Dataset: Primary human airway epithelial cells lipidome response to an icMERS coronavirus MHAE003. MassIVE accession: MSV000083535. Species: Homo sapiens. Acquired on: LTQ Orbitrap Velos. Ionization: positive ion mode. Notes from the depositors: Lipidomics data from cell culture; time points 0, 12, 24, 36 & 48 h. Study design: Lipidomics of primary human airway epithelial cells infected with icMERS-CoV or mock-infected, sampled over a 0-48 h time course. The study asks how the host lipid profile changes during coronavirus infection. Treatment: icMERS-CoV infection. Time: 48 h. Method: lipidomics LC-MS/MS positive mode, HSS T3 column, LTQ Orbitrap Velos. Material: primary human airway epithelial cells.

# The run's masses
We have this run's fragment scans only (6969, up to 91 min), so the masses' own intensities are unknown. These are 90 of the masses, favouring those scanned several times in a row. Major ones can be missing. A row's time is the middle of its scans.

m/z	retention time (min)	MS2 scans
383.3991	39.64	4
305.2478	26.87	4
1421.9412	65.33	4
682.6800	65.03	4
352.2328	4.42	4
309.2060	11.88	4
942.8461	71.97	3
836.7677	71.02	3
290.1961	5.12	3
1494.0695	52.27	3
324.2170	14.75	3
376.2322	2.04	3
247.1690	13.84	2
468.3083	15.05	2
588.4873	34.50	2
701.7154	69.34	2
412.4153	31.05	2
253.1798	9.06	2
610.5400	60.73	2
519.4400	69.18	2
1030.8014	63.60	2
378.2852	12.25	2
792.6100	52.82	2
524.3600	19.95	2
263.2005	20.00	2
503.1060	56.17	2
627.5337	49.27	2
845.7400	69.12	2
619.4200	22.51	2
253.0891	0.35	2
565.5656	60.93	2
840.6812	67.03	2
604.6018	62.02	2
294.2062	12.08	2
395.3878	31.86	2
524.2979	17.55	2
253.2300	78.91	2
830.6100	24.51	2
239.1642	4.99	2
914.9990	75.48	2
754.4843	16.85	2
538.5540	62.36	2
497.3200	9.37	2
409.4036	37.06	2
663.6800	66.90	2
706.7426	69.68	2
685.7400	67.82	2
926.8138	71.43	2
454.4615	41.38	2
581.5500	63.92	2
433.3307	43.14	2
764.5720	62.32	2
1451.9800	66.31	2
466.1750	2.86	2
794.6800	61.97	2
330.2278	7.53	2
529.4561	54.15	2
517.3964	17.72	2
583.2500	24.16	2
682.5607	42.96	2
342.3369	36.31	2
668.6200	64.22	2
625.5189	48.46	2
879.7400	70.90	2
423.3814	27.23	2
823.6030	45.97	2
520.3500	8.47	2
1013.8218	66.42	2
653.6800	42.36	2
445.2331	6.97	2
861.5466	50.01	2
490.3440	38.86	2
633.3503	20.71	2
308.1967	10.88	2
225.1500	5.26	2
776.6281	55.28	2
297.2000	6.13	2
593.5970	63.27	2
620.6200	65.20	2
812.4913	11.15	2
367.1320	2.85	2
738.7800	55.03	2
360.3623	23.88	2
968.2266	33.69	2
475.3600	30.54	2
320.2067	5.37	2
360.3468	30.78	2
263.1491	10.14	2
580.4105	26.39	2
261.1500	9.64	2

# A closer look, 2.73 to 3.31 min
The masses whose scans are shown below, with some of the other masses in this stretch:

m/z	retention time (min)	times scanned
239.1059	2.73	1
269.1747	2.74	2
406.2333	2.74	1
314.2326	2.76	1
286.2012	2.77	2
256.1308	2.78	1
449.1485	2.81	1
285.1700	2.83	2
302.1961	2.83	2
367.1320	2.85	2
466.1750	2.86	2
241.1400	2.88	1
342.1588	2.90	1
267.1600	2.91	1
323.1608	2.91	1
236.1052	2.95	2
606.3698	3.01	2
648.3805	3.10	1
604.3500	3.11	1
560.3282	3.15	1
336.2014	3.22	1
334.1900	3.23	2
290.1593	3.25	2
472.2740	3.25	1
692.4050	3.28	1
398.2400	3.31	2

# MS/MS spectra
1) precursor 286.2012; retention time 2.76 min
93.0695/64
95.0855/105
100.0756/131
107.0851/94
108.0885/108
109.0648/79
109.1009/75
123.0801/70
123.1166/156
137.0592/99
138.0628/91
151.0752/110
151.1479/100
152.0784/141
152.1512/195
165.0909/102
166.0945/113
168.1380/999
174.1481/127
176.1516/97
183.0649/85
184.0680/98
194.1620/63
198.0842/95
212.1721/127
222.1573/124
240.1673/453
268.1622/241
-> Ion formula C15H28NO4+; adduct and structure open. This scan alone may not settle the call.
Peaks:
- m/z 174.1481 C9H20NO2+
- m/z 168.1380 C10H18NO+
- m/z 151.1479 C11H19+
- m/z 151.0752 C9H11O2+
- m/z 137.0592 C8H9O2+
- m/z 123.1166 C9H15+
- m/z 123.0801 C8H11O+
- m/z 109.1009 C8H13+
- m/z 109.0648 C7H9O+
- m/z 107.0851 C8H11+
- m/z 100.0756 C5H10NO+
- m/z 95.0855 C7H11+
- m/z 93.0695 C7H9+

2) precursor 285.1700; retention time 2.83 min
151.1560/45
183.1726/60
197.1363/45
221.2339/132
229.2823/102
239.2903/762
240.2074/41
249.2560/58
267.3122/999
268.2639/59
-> Ion formula C15H25O5+; adduct and structure open. This scan alone may not settle the call. Much of the strong signal is not assigned to this ion.

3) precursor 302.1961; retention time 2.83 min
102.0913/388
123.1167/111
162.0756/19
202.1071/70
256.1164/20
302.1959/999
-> [M+H]+ of C15H27NO5; a weak lead is CC1(C)CC(OC(=O)CCC(=O)O)CC(C)(C)N1CCO or something close to it.
Peaks:
- m/z 302.1959 C15H28NO5+ precursor
- m/z 202.1071 C9H16NO4+
- m/z 162.0756 C6H12NO4+
- m/z 123.1167 C9H15+
- m/z 102.0913 C5H12NO+

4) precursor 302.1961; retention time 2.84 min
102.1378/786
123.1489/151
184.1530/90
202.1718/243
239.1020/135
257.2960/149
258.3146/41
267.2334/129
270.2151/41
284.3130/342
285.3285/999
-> Ion formula C15H28NO5+; adduct and structure open. This scan alone may not settle the call. Much of the strong signal is not assigned to this ion.

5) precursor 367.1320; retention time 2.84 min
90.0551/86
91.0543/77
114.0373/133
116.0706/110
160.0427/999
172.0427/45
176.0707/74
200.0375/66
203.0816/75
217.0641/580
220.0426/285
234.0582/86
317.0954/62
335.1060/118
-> Likely COC(=O)C(NC(=O)Cc1ccccc1)C1NC(C(=O)O)C(C)(C)S1 (C17H22N2O5S, [M+H]+).
Peaks:
- m/z 335.1060 C16H19N2O4S+ (CH4O lost)
- m/z 317.0954 C16H17N2O3S+
- m/z 234.0582 C12H12NO2S+
- m/z 220.0426 C11H10NO2S+
- m/z 203.0816 C11H11N2O2+
- m/z 200.0375 C8H10NO3S+
- m/z 176.0707 C10H10NO2+
- m/z 172.0427 C7H10NO2S+
- m/z 160.0427 C6H10NO2S+ (*C1NC(C(=O)O)C(C)(C)S1)
- m/z 116.0706 C5H10NO2+
- m/z 114.0373 C5H8NS+
- m/z 91.0543 C7H7+ benzyl/tropylium
- m/z 90.0551 C3H8NO2+
Candidates for C17H22N2O5S [M+H]+, with the chance of each:
- COC(=O)C(NC(=O)Cc1ccccc1)C1NC(C(=O)O)C(C)(C)S1: 0.72
- not listed: 0.28

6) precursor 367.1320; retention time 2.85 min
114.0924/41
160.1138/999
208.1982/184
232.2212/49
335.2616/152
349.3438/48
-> Ion formula C17H23N2O5S+; adduct and structure open. This scan alone may not settle the call. Much of the strong signal is not assigned to this ion.

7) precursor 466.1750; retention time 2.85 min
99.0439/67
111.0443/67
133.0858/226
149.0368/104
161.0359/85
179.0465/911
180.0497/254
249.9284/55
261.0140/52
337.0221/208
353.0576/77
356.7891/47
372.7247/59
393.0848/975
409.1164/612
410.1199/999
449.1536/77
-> Best ion formula, uncertain: C19H34NO8P2+. Another ion of the same compound would help confirm this.
Peaks:
- m/z 409.1164 C16H27O8P2+ (C3H7N lost)
- m/z 393.0848 C15H23O8P2+ (C4H11N lost)
- m/z 337.0221 C11H15O8P2+
- m/z 179.0465 C6H12O4P+
- m/z 161.0359 C6H10O3P+
- m/z 149.0368 C5H10O3P+
- m/z 133.0858 C6H13O3+
- m/z 111.0443 C6H7O2+
- m/z 99.0439 C5H7O2+

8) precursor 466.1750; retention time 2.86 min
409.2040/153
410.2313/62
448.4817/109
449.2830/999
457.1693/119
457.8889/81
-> Best ion formula, uncertain: C19H34NO8P2+. Another ion of the same compound would help confirm this. Much of the strong signal is not assigned to this ion.

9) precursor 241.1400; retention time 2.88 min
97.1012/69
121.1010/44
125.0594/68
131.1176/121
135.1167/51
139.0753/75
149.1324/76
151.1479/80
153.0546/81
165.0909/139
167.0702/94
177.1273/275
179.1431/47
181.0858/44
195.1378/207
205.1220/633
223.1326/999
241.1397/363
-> Fragments with one fitting formula: 97.1012 C7H13+.

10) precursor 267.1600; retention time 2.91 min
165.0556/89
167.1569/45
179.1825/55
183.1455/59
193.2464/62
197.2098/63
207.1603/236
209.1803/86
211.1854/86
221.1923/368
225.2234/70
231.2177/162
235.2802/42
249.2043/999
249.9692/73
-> Best ion formula, uncertain: C15H23O4+. This scan alone may not settle the call. Much of the strong signal is not assigned to this ion.

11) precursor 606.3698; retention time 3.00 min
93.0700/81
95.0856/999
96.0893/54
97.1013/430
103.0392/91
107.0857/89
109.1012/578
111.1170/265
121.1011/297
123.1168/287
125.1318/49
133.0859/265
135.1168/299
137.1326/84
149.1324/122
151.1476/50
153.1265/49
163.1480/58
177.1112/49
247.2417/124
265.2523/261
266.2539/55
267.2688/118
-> Ranked ion formulas (unconfirmed): C26H56NO14+, score 0.15. Fragments with one fitting formula: 163.1480 C12H19+, 151.1476 C11H19+, 149.1324 C11H17+, 137.1326 C10H17+, 135.1168 C10H15+, 133.0859 C6H13O3+, 123.1168 C9H15+, 121.1011 C9H13+, 111.1170 C8H15+, 109.1012 C8H13+, 107.0857 C8H11+, 103.0392 C4H7O3+, 97.1013 C7H13+, 95.0856 C7H11+, 93.0700 C7H9+.

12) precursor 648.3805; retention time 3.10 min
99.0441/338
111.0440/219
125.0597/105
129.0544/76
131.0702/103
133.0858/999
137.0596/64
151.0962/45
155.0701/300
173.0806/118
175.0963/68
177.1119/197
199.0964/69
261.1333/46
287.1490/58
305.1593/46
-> C28H58NO15+; most likely C28H54O15 as [M+NH4]+. No structure assigned.
Peaks:
- m/z 305.1593 C14H25O7+
- m/z 287.1490 C14H23O6+
- m/z 261.1333 C12H21O6+
- m/z 199.0964 C10H15O4+
- m/z 177.1119 C8H17O4+
- m/z 175.0963 C8H15O4+
- m/z 173.0806 C8H13O4+
- m/z 155.0701 C8H11O3+
- m/z 151.0962 C6H15O4+
- m/z 137.0596 C8H9O2+
- m/z 133.0858 C6H13O3+
- m/z 131.0702 C6H11O3+
- m/z 129.0544 C6H9O3+
- m/z 125.0597 C7H9O2+
- m/z 111.0440 C6H7O2+
- m/z 99.0441 C5H7O2+

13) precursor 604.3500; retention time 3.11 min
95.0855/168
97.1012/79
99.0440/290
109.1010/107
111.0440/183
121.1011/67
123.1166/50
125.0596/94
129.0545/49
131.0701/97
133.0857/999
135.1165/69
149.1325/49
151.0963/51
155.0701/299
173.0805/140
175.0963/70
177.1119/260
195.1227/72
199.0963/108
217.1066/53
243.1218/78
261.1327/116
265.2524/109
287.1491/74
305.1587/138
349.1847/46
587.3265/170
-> C26H54NO14+; most likely C26H50O14 as [M+NH4]+. No structure assigned.
Peaks:
- m/z 587.3265 C26H51O14+ (NH3 lost)
- m/z 305.1587 C14H25O7+
- m/z 287.1491 C14H23O6+
- m/z 265.2524 C18H33O+
- m/z 261.1327 C12H21O6+
- m/z 243.1218 C12H19O5+
- m/z 217.1066 C10H17O5+
- m/z 199.0963 C10H15O4+
- m/z 195.1227 C8H19O5+
- m/z 177.1119 C8H17O4+
- m/z 175.0963 C8H15O4+
- m/z 173.0805 C8H13O4+
- m/z 155.0701 C8H11O3+
- m/z 151.0963 C6H15O4+
- m/z 149.1325 C11H17+
- m/z 135.1165 C10H15+
- m/z 133.0857 C6H13O3+
- m/z 131.0701 C6H11O3+
- m/z 129.0545 C6H9O3+
- m/z 125.0596 C7H9O2+
- m/z 123.1166 C9H15+
- m/z 121.1011 C9H13+
- m/z 111.0440 C6H7O2+
- m/z 109.1010 C8H13+
- m/z 99.0440 C5H7O2+
- m/z 97.1012 C7H13+
- m/z 95.0855 C7H11+

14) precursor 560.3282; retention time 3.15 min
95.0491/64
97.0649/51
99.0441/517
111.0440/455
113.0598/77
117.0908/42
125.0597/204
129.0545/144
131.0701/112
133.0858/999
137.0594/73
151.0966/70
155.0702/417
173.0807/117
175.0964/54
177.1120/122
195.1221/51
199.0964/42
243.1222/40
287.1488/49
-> C24H50NO13+; most likely C24H46O13 as [M+NH4]+. No structure assigned.
Peaks:
- m/z 287.1488 C14H23O6+
- m/z 243.1222 C12H19O5+
- m/z 199.0964 C10H15O4+
- m/z 195.1221 C8H19O5+
- m/z 177.1120 C8H17O4+
- m/z 175.0964 C8H15O4+
- m/z 173.0807 C8H13O4+
- m/z 155.0702 C8H11O3+
- m/z 151.0966 C6H15O4+
- m/z 137.0594 C8H9O2+
- m/z 133.0858 C6H13O3+
- m/z 131.0701 C6H11O3+
- m/z 129.0545 C6H9O3+
- m/z 125.0597 C7H9O2+
- m/z 117.0908 C6H13O2+
- m/z 113.0598 C6H9O2+
- m/z 111.0440 C6H7O2+
- m/z 99.0441 C5H7O2+
- m/z 97.0649 C6H9O+
- m/z 95.0491 C6H7O+

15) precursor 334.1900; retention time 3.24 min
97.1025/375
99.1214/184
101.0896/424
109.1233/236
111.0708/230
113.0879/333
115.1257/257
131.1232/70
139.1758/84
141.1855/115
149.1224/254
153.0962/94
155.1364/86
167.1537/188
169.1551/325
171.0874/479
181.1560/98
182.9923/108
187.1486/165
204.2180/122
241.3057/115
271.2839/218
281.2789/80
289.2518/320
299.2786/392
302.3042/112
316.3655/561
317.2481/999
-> Fragments with one fitting formula: 171.0874 C6H11N4O2+, 167.1537 C10H19N2+.

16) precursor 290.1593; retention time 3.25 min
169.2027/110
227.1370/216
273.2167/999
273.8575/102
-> Ion formula C13H24NO6+; adduct and structure open. This scan alone may not settle the call. Much of the strong signal is not assigned to this ion.

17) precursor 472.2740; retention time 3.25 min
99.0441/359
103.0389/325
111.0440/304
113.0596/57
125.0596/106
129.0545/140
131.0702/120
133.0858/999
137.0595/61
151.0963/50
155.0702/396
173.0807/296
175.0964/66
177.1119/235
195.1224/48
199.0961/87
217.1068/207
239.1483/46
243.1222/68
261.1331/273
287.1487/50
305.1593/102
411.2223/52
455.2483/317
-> C20H42NO11+; most likely C20H38O11 as [M+NH4]+. No structure assigned.
Peaks:
- m/z 455.2483 C20H39O11+ (NH3 lost)
- m/z 411.2223 C18H35O10+ (C2H7NO lost)
- m/z 243.1222 C12H19O5+
- m/z 239.1483 C10H23O6+
- m/z 217.1068 C10H17O5+
- m/z 199.0961 C10H15O4+
- m/z 195.1224 C8H19O5+
- m/z 177.1119 C8H17O4+
- m/z 175.0964 C8H15O4+
- m/z 173.0807 C8H13O4+
- m/z 155.0702 C8H11O3+
- m/z 151.0963 C6H15O4+
- m/z 137.0595 C8H9O2+
- m/z 133.0858 C6H13O3+
- m/z 131.0702 C6H11O3+
- m/z 129.0545 C6H9O3+
- m/z 125.0596 C7H9O2+
- m/z 113.0596 C6H9O2+
- m/z 111.0440 C6H7O2+
- m/z 103.0389 C4H7O3+
- m/z 99.0441 C5H7O2+

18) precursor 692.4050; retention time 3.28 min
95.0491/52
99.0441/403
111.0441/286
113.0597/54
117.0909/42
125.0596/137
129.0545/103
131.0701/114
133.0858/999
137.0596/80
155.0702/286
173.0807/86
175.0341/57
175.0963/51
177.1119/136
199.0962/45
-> Best ion formula, uncertain: C30H62NO16+.
Peaks:
- m/z 199.0962 C10H15O4+
- m/z 177.1119 C8H17O4+
- m/z 175.0963 C8H15O4+
- m/z 173.0807 C8H13O4+
- m/z 155.0702 C8H11O3+
- m/z 137.0596 C8H9O2+
- m/z 133.0858 C6H13O3+
- m/z 131.0701 C6H11O3+
- m/z 129.0545 C6H9O3+
- m/z 125.0596 C7H9O2+
- m/z 117.0909 C6H13O2+
- m/z 113.0597 C6H9O2+
- m/z 111.0441 C6H7O2+
- m/z 99.0441 C5H7O2+
- m/z 95.0491 C6H7O+

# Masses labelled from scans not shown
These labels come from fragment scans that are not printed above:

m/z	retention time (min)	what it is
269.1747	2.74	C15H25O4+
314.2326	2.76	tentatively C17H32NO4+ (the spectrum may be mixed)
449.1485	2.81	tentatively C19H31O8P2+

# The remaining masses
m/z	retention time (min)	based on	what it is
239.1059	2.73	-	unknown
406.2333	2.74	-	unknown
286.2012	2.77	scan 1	probably C15H28NO4+
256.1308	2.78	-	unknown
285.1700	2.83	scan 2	probably C15H25O5+ (the spectrum may be mixed)
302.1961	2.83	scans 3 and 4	tentatively CC1(C)CC(OC(=O)CCC(=O)O)CC(C)(C)N1CCO or an isomer, C15H27NO5 [M+H]+, usually a lab contaminant
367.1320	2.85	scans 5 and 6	likely COC(=O)C(NC(=O)Cc1ccccc1)C1NC(C(=O)O)C(C)(C)S1, C17H22N2O5S [M+H]+
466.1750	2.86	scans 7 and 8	tentatively C19H34NO8P2+
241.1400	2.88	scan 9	unknown
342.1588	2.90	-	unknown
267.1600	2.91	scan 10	tentatively C15H23O4+ (the spectrum may be mixed)
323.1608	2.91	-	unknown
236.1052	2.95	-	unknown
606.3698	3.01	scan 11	unknown
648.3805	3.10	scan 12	probably C28H54O15 [M+NH4]+
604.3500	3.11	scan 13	probably C26H50O14 [M+NH4]+
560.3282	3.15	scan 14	probably C24H46O13 [M+NH4]+
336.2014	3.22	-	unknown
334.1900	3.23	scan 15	unknown
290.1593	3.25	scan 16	probably C13H24NO6+ (the spectrum may be mixed)
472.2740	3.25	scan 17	probably C20H38O11 [M+NH4]+
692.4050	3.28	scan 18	tentatively C30H62NO16+
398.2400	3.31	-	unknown